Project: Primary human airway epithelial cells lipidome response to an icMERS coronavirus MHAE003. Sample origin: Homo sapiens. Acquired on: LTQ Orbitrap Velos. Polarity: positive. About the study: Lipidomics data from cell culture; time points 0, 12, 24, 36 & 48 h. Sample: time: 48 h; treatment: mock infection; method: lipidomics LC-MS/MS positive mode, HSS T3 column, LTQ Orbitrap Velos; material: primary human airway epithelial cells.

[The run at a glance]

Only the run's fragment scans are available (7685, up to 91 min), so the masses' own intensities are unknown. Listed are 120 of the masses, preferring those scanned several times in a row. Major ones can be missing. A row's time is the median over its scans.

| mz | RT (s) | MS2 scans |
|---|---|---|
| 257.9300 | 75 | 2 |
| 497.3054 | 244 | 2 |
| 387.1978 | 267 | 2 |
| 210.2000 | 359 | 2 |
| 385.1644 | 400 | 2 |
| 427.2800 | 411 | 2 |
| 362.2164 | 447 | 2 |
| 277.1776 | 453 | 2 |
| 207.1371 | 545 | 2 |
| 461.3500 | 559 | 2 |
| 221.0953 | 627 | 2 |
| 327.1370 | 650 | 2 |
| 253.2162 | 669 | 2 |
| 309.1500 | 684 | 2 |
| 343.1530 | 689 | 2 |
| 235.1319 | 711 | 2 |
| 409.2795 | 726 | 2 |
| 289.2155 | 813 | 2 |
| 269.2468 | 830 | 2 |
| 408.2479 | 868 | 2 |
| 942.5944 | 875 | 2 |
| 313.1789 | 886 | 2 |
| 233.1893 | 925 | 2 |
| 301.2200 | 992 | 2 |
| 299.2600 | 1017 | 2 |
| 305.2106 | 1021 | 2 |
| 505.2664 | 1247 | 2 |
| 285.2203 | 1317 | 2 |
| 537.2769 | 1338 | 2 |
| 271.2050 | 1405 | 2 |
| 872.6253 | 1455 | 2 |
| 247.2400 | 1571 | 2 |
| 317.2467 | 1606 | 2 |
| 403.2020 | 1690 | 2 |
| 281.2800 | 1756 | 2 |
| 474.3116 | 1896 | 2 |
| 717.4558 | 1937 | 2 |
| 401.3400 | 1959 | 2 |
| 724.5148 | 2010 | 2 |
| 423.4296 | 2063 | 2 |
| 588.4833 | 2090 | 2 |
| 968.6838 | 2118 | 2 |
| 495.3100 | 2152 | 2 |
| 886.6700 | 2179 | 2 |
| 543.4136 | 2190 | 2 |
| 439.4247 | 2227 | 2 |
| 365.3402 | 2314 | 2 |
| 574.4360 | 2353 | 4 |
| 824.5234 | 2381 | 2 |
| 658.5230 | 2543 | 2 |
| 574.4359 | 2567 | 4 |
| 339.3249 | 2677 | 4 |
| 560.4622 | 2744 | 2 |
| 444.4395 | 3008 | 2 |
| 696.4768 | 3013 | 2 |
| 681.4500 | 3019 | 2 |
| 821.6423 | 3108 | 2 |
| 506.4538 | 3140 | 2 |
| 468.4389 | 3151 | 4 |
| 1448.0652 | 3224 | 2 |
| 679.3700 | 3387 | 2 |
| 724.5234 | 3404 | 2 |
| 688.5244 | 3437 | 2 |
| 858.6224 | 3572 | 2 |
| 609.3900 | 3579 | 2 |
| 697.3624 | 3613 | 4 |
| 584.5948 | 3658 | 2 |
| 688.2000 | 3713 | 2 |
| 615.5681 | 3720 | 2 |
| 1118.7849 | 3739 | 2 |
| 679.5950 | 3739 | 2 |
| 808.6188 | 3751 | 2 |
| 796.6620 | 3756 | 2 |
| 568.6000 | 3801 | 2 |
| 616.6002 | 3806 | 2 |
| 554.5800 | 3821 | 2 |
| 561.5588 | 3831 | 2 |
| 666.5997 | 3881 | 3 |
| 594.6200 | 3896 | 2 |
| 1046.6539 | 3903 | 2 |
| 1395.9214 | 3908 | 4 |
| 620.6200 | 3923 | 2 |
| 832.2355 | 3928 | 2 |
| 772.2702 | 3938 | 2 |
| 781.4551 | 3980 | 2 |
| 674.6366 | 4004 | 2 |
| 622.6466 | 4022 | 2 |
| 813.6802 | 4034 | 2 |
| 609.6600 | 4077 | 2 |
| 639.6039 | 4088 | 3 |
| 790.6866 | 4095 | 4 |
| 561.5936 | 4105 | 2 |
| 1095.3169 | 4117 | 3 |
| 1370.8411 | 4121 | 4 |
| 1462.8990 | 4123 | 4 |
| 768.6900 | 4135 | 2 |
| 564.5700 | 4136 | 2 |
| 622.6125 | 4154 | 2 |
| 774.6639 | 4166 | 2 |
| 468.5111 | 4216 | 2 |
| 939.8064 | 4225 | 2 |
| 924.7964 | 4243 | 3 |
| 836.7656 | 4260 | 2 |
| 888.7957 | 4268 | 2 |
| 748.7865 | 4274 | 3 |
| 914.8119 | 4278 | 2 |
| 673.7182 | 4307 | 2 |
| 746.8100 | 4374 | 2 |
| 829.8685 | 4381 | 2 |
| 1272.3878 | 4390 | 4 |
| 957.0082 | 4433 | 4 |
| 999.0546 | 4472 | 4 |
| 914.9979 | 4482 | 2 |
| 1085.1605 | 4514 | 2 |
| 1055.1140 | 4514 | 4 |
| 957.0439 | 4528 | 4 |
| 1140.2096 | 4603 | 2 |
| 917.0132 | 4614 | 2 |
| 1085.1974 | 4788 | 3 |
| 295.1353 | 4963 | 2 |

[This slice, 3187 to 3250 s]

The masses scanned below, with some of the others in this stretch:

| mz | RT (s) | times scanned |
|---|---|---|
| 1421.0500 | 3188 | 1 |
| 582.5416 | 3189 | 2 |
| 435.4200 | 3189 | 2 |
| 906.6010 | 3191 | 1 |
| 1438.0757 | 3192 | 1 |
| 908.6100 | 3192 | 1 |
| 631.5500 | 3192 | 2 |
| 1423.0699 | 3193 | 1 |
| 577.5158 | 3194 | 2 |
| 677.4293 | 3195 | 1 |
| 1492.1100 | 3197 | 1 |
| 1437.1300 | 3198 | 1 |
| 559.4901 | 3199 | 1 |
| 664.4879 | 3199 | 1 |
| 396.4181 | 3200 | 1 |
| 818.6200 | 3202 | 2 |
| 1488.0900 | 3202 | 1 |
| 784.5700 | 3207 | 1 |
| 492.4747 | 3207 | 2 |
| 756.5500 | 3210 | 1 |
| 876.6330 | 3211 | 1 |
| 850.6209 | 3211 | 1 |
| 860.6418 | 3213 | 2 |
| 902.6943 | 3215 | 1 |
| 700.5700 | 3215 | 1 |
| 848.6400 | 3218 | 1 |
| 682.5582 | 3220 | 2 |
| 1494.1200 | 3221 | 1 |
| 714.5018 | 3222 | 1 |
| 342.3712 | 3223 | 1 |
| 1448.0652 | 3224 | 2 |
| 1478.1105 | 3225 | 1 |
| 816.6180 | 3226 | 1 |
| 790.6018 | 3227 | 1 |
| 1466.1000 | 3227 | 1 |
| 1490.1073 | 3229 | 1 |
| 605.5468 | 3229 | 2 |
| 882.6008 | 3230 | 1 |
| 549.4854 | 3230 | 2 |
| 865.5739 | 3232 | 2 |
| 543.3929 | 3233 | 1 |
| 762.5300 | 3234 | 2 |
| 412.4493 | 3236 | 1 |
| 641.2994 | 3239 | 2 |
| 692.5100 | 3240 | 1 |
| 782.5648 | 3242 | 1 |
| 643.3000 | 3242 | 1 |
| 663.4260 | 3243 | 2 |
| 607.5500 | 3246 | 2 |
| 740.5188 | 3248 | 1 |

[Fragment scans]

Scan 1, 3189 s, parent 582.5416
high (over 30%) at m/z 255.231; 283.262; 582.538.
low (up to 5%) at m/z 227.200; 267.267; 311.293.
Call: Best ion formula, uncertain: C36H72NO4+. Likely class: Fatty Acyls.
Peak formulas, by exact mass: 582.538 C36H72NO4+ (precursor) | 283.262 C18H35O2+ | 255.231 C16H31O2+

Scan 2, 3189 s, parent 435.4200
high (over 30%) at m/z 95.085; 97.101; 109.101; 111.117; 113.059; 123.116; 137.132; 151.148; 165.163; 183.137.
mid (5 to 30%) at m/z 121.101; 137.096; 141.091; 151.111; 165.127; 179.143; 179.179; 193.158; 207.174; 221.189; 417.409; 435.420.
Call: Likely formula C29H54O2 ([M+H]+, ion C29H55O2+).
Peak formulas, by exact mass: 435.420 C29H55O2+ (precursor) | 417.409 C29H53O+ (H2O lost) | 221.189 C15H25O+ | 207.174 C14H23O+ | 193.158 C13H21O+ | 183.137 C11H19O2+ | 179.179 C13H23+ | 179.143 C12H19O+ | 165.163 C12H21+ | 165.127 C11H17O+ | 151.148 C11H19+ | 151.111 C10H15O+ | 141.091 C8H13O2+ | 137.132 C10H17+ | 137.096 C9H13O+ | 123.116 C9H15+ | 121.101 C9H13+ | 113.059 C6H9O2+ | 111.117 C8H15+ | 109.101 C8H13+ | 97.101 C7H13+ | 95.085 C7H11+

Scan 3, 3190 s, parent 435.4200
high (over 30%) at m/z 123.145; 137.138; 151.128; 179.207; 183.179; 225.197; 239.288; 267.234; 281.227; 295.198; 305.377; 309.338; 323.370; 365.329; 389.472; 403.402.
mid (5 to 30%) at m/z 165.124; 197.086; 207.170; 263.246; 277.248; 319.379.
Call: Ion formula C29H55O2+; adduct and structure open. A better scan would help confirm this. Some main peaks are unassigned, so the spectrum may be mixed.

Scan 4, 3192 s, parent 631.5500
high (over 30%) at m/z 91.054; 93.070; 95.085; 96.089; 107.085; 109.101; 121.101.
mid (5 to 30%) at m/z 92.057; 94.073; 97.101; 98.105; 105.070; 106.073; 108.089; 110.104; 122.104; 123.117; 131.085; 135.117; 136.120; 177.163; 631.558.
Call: By mass alone: 135.117 C10H15+, 131.085 C10H11+, 123.117 C9H15+, 121.101 C9H13+, 109.101 C8H13+, 107.085 C8H11+, 105.070 C8H9+, 97.101 C7H13+, 95.085 C7H11+, 93.070 C7H9+, 91.054 C7H7+. Often a marker: 91.054 (benzyl or tropylium); isomers are possible.

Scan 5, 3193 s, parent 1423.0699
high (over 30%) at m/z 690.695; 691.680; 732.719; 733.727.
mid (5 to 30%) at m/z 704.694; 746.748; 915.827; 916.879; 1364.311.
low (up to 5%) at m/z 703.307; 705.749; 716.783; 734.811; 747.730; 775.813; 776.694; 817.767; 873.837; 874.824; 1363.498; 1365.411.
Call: Best ion formula, uncertain: C78H154NO16P2+. This ion alone may not settle the call. Some main peaks are unassigned, so the spectrum may be mixed.

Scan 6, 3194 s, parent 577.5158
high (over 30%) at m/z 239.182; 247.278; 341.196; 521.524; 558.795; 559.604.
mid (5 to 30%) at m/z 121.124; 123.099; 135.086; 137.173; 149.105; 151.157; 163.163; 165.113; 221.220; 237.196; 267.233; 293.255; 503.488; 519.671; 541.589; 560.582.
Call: Ion formula C37H69O4+; adduct and structure open. A better scan would help confirm this.

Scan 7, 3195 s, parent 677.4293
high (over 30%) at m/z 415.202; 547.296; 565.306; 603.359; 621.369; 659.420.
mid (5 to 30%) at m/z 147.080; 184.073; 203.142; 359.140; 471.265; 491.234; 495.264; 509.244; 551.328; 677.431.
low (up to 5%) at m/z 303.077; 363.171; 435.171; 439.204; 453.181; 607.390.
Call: Best ion formula, uncertain: C42H62O5P+.
Peak formulas, by exact mass: 677.431 C42H62O5P+ (precursor) | 659.420 C42H60O4P+ (H2O lost) | 621.369 C38H54O5P+ (C4H8 lost) | 603.359 C38H52O4P+ (C4H10O lost) | 565.306 C34H46O5P+ | 551.328 C34H48O4P+ | 547.296 C34H44O4P+ | 509.244 C30H38O5P+ | 495.264 C30H40O4P+ | 491.234 C30H36O4P+ | 471.265 C28H40O4P+ | 453.181 C26H30O5P+ | 415.202 C24H32O4P+ | 203.142 C14H19O+ | 147.080 C10H11O+

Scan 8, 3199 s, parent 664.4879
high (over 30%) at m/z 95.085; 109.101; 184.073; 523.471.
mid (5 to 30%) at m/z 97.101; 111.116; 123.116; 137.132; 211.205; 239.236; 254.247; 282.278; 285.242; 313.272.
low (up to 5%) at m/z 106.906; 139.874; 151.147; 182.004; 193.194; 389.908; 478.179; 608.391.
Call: Ion formula C35H71NO8P+; adduct and structure open. Likely class: Glycerophospholipids.
Peak formulas, by exact mass: 523.471 C33H63O4+ | 313.272 C19H37O3+ | 285.242 C17H33O3+ | 282.278 C18H36NO+ | 254.247 C16H32NO+ | 239.236 C16H31O+ | 211.205 C14H27O+ | 184.073 C5H15NO4P+ | 137.132 C10H17+ | 123.116 C9H15+ | 111.116 C8H15+ | 109.101 C8H13+ | 97.101 C7H13+ | 95.085 C7H11+

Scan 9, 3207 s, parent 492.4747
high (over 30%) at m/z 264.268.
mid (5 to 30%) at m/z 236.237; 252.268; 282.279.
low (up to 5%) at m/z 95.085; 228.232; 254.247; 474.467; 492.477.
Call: Cer 18:1;O2/14:0, C32H63NO3, [M+H-H2O]+; ceramide by its class-specific fragments.
Peak formulas, by exact mass: 492.477 C32H62NO2+ (precursor) | 282.279 C18H36NO+ | 264.268 C18H34N+ | 252.268 C17H34N+ | 236.237 C16H30N+

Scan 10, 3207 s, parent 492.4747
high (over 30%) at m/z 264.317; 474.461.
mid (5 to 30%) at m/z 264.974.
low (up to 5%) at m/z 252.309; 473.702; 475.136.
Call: Ion formula C32H62NO2+; adduct and structure open. A better scan would help confirm this. Some main peaks are unassigned, so the spectrum may be mixed.

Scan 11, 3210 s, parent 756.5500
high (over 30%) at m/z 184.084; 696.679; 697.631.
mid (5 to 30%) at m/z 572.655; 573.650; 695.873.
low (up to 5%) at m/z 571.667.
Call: Best ion formula, uncertain: C42H79NO8P+. Some main peaks are unassigned, so the spectrum may be mixed.

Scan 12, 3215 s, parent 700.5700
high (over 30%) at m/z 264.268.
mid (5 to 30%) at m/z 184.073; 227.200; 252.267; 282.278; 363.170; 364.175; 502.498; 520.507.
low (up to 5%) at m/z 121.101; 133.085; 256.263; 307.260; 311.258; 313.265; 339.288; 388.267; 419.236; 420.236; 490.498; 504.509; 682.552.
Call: HexCer 18:1;O2/16:0, C40H77NO8, [M+H]+; hexosylceramide by its class-specific fragments.
Peak formulas, by exact mass: 520.507 C34H66NO2+ | 502.498 C34H64NO+ | 311.258 C19H35O3+ | 282.278 C18H36NO+ | 264.268 C18H34N+ | 252.267 C17H34N+ | 227.200 C14H27O2+

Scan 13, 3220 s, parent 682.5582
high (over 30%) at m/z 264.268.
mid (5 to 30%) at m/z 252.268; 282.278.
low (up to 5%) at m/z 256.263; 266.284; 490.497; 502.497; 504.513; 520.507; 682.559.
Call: Tentatively the lipid HexCer 34:1;O2 (C40H77NO8, [M+H-H2O]+).
Peak formulas, by exact mass: 682.559 C40H76NO7+ (precursor) | 504.513 C34H66NO+ | 282.278 C18H36NO+ | 264.268 C18H34N+ | 252.268 C17H34N+

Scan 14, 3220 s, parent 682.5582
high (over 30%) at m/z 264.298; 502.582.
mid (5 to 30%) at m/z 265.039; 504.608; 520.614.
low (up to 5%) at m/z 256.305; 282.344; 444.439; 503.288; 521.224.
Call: Ion formula C40H76NO7+; adduct and structure open. A better scan would help confirm this. Some main peaks are unassigned, so the spectrum may be mixed.

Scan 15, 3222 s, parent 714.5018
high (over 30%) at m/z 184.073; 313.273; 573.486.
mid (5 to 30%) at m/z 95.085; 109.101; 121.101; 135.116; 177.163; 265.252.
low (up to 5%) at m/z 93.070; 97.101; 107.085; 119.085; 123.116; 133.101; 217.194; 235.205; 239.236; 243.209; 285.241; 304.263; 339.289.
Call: Ion formula C39H73NO8P+; adduct and structure open. Likely class: Glycerophospholipids.
Peak formulas, by exact mass: 573.486 C37H65O4+ | 313.273 C19H37O3+ | 265.252 C18H33O+ | 184.073 C5H15NO4P+ | 177.163 C13H21+ | 135.116 C10H15+ | 121.101 C9H13+ | 109.101 C8H13+ | 107.085 C8H11+ | 95.085 C7H11+ | 93.070 C7H9+

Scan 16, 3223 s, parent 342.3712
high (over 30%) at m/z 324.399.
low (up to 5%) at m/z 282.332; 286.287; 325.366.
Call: Best ion formula, uncertain: C22H48NO+. A better scan would help confirm this.

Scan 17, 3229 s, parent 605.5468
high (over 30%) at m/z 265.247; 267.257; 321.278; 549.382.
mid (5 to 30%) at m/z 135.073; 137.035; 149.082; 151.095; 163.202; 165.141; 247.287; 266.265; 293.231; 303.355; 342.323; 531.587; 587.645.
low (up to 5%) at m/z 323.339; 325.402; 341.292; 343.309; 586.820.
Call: Best ion formula, uncertain: C39H73O4+.

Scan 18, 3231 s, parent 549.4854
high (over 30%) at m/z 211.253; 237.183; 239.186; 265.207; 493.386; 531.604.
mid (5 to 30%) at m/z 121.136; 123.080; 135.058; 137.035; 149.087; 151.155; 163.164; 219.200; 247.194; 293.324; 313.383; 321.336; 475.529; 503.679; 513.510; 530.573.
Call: Ion formula C35H65O4+; adduct and structure open. A better scan would help confirm this. Some main peaks are unassigned, so the spectrum may be mixed.

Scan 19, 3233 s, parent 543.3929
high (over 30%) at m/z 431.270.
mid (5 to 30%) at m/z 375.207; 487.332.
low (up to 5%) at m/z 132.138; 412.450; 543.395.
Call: Ranked ion formulas (unconfirmed): C36H51N2O2+, score 0.23. Mass differences fit C4H8 to 487.332.

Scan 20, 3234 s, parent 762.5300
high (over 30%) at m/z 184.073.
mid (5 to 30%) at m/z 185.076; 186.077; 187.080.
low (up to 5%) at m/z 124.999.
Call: Likely formula C40H76NO10P ([M+H]+, ion C40H77NO10P+). Likely class: Glycerophospholipids.
Peak formulas, by exact mass: 184.073 C5H15NO4P+

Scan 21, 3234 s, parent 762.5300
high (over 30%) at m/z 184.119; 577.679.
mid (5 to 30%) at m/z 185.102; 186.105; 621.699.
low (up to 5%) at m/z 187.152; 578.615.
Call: Ion formula C40H77NO10P+; adduct and structure open. A better scan would help confirm this. Some main peaks are unassigned, so the spectrum may be mixed.

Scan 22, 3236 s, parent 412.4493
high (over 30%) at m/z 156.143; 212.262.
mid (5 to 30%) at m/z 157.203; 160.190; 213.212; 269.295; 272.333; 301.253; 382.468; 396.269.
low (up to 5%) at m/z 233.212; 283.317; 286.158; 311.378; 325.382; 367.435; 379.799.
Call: Best ion formula, uncertain: C27H58NO+. A better scan would help confirm this. Some main peaks are unassigned, so the spectrum may be mixed.

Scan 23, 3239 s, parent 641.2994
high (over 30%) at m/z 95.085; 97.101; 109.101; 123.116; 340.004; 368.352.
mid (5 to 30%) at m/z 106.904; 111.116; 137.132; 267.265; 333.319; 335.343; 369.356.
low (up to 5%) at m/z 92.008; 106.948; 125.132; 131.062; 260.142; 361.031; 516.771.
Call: By mass alone: 137.132 C10H17+, 123.116 C9H15+, 111.116 C8H15+, 109.101 C8H13+, 97.101 C7H13+, 95.085 C7H11+.

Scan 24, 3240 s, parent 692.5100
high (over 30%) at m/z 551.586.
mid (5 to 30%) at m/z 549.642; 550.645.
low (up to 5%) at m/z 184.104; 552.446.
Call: Likely inorganic or metal-containing ion. A better scan would help confirm this.

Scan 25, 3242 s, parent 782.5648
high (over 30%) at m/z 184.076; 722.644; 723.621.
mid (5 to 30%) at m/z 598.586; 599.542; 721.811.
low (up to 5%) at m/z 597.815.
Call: Likely formula C44H80NO8P ([M+H]+, ion C44H81NO8P+). Some main peaks are unassigned, so the spectrum may be mixed.

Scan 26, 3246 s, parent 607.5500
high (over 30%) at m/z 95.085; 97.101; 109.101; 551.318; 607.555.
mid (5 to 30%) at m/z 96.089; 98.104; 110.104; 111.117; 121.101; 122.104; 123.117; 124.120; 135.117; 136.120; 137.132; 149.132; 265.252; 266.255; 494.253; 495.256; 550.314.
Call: By mass alone: 149.132 C11H17+, 137.132 C10H17+, 135.117 C10H15+, 123.117 C9H15+, 121.101 C9H13+, 111.117 C8H15+, 109.101 C8H13+, 97.101 C7H13+, 95.085 C7H11+.

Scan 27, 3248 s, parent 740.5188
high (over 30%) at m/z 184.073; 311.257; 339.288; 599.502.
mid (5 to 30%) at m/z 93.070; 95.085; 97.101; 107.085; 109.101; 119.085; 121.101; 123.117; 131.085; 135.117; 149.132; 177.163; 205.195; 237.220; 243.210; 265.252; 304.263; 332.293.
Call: Ion formula C41H75NO8P+; adduct and structure open. Likely class: Glycerophospholipids.
Peak formulas, by exact mass: 599.502 C39H67O4+ | 339.288 C21H39O3+ | 332.293 C22H38NO+ | 311.257 C19H35O3+ | 304.263 C20H34NO+ | 265.252 C18H33O+ | 243.210 C18H27+ | 237.220 C16H29O+ | 205.195 C15H25+ | 184.073 C5H15NO4P+ | 177.163 C13H21+ | 149.132 C11H17+ | 135.117 C10H15+ | 131.085 C10H11+ | 123.117 C9H15+ | 121.101 C9H13+ | 119.085 C9H11+ | 109.101 C8H13+ | 107.085 C8H11+ | 97.101 C7H13+ | 95.085 C7H11+ | 93.070 C7H9+

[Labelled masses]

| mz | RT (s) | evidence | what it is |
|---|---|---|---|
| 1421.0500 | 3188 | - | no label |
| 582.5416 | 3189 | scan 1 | tentatively C36H72NO4+ |
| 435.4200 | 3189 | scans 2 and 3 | probably C29H54O2 [M+H]+ |
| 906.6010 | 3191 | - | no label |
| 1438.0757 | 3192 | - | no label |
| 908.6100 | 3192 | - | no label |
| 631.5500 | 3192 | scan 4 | no label |
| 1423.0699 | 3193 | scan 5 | tentatively C78H154NO16P2+ (the spectrum may be mixed) |
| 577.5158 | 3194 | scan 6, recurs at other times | probably C37H69O4+ (perhaps background, or a peak's tail) |
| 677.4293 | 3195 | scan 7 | tentatively C42H62O5P+ |
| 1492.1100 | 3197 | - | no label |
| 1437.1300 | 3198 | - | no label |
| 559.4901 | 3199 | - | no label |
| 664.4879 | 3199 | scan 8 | C35H71NO8P+ |
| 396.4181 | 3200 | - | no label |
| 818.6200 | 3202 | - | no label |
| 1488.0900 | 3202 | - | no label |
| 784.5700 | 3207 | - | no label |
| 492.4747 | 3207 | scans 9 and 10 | Cer 18:1;O2/14:0, C32H63NO3 [M+H-H2O]+ |
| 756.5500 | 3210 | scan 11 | tentatively C42H79NO8P+ (the spectrum may be mixed) |
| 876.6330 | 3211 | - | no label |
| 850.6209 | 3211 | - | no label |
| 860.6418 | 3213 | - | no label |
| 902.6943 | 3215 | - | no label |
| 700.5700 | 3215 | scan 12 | HexCer 18:1;O2/16:0, C40H77NO8 [M+H]+ |
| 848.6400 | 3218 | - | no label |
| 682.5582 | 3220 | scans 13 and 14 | tentatively HexCer 34:1;O2, C40H77NO8 [M+H-H2O]+ |
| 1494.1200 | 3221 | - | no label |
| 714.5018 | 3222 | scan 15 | C39H73NO8P+ |
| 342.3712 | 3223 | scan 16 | tentatively C22H48NO+ |
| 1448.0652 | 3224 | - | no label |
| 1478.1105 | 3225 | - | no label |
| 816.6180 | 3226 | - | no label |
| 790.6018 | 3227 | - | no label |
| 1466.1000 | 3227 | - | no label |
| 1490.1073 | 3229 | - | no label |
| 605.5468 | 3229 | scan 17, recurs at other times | tentatively C39H73O4+ (perhaps background, or a peak's tail) |
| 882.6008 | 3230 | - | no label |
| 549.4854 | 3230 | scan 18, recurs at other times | probably C35H65O4+ (the spectrum may be mixed) (perhaps background, or a peak's tail) |
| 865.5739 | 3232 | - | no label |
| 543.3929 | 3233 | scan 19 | no label |
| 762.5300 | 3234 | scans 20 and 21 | probably C40H76NO10P [M+H]+ |
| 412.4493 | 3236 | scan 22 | tentatively C27H58NO+ (the spectrum may be mixed) |
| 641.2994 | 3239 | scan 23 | no label |
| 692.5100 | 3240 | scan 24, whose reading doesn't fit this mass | no label |
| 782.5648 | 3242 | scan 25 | probably C44H80NO8P [M+H]+ (the spectrum may be mixed) |
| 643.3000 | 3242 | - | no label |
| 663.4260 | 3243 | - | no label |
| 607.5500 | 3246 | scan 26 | no label |
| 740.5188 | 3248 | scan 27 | C41H75NO8P+ |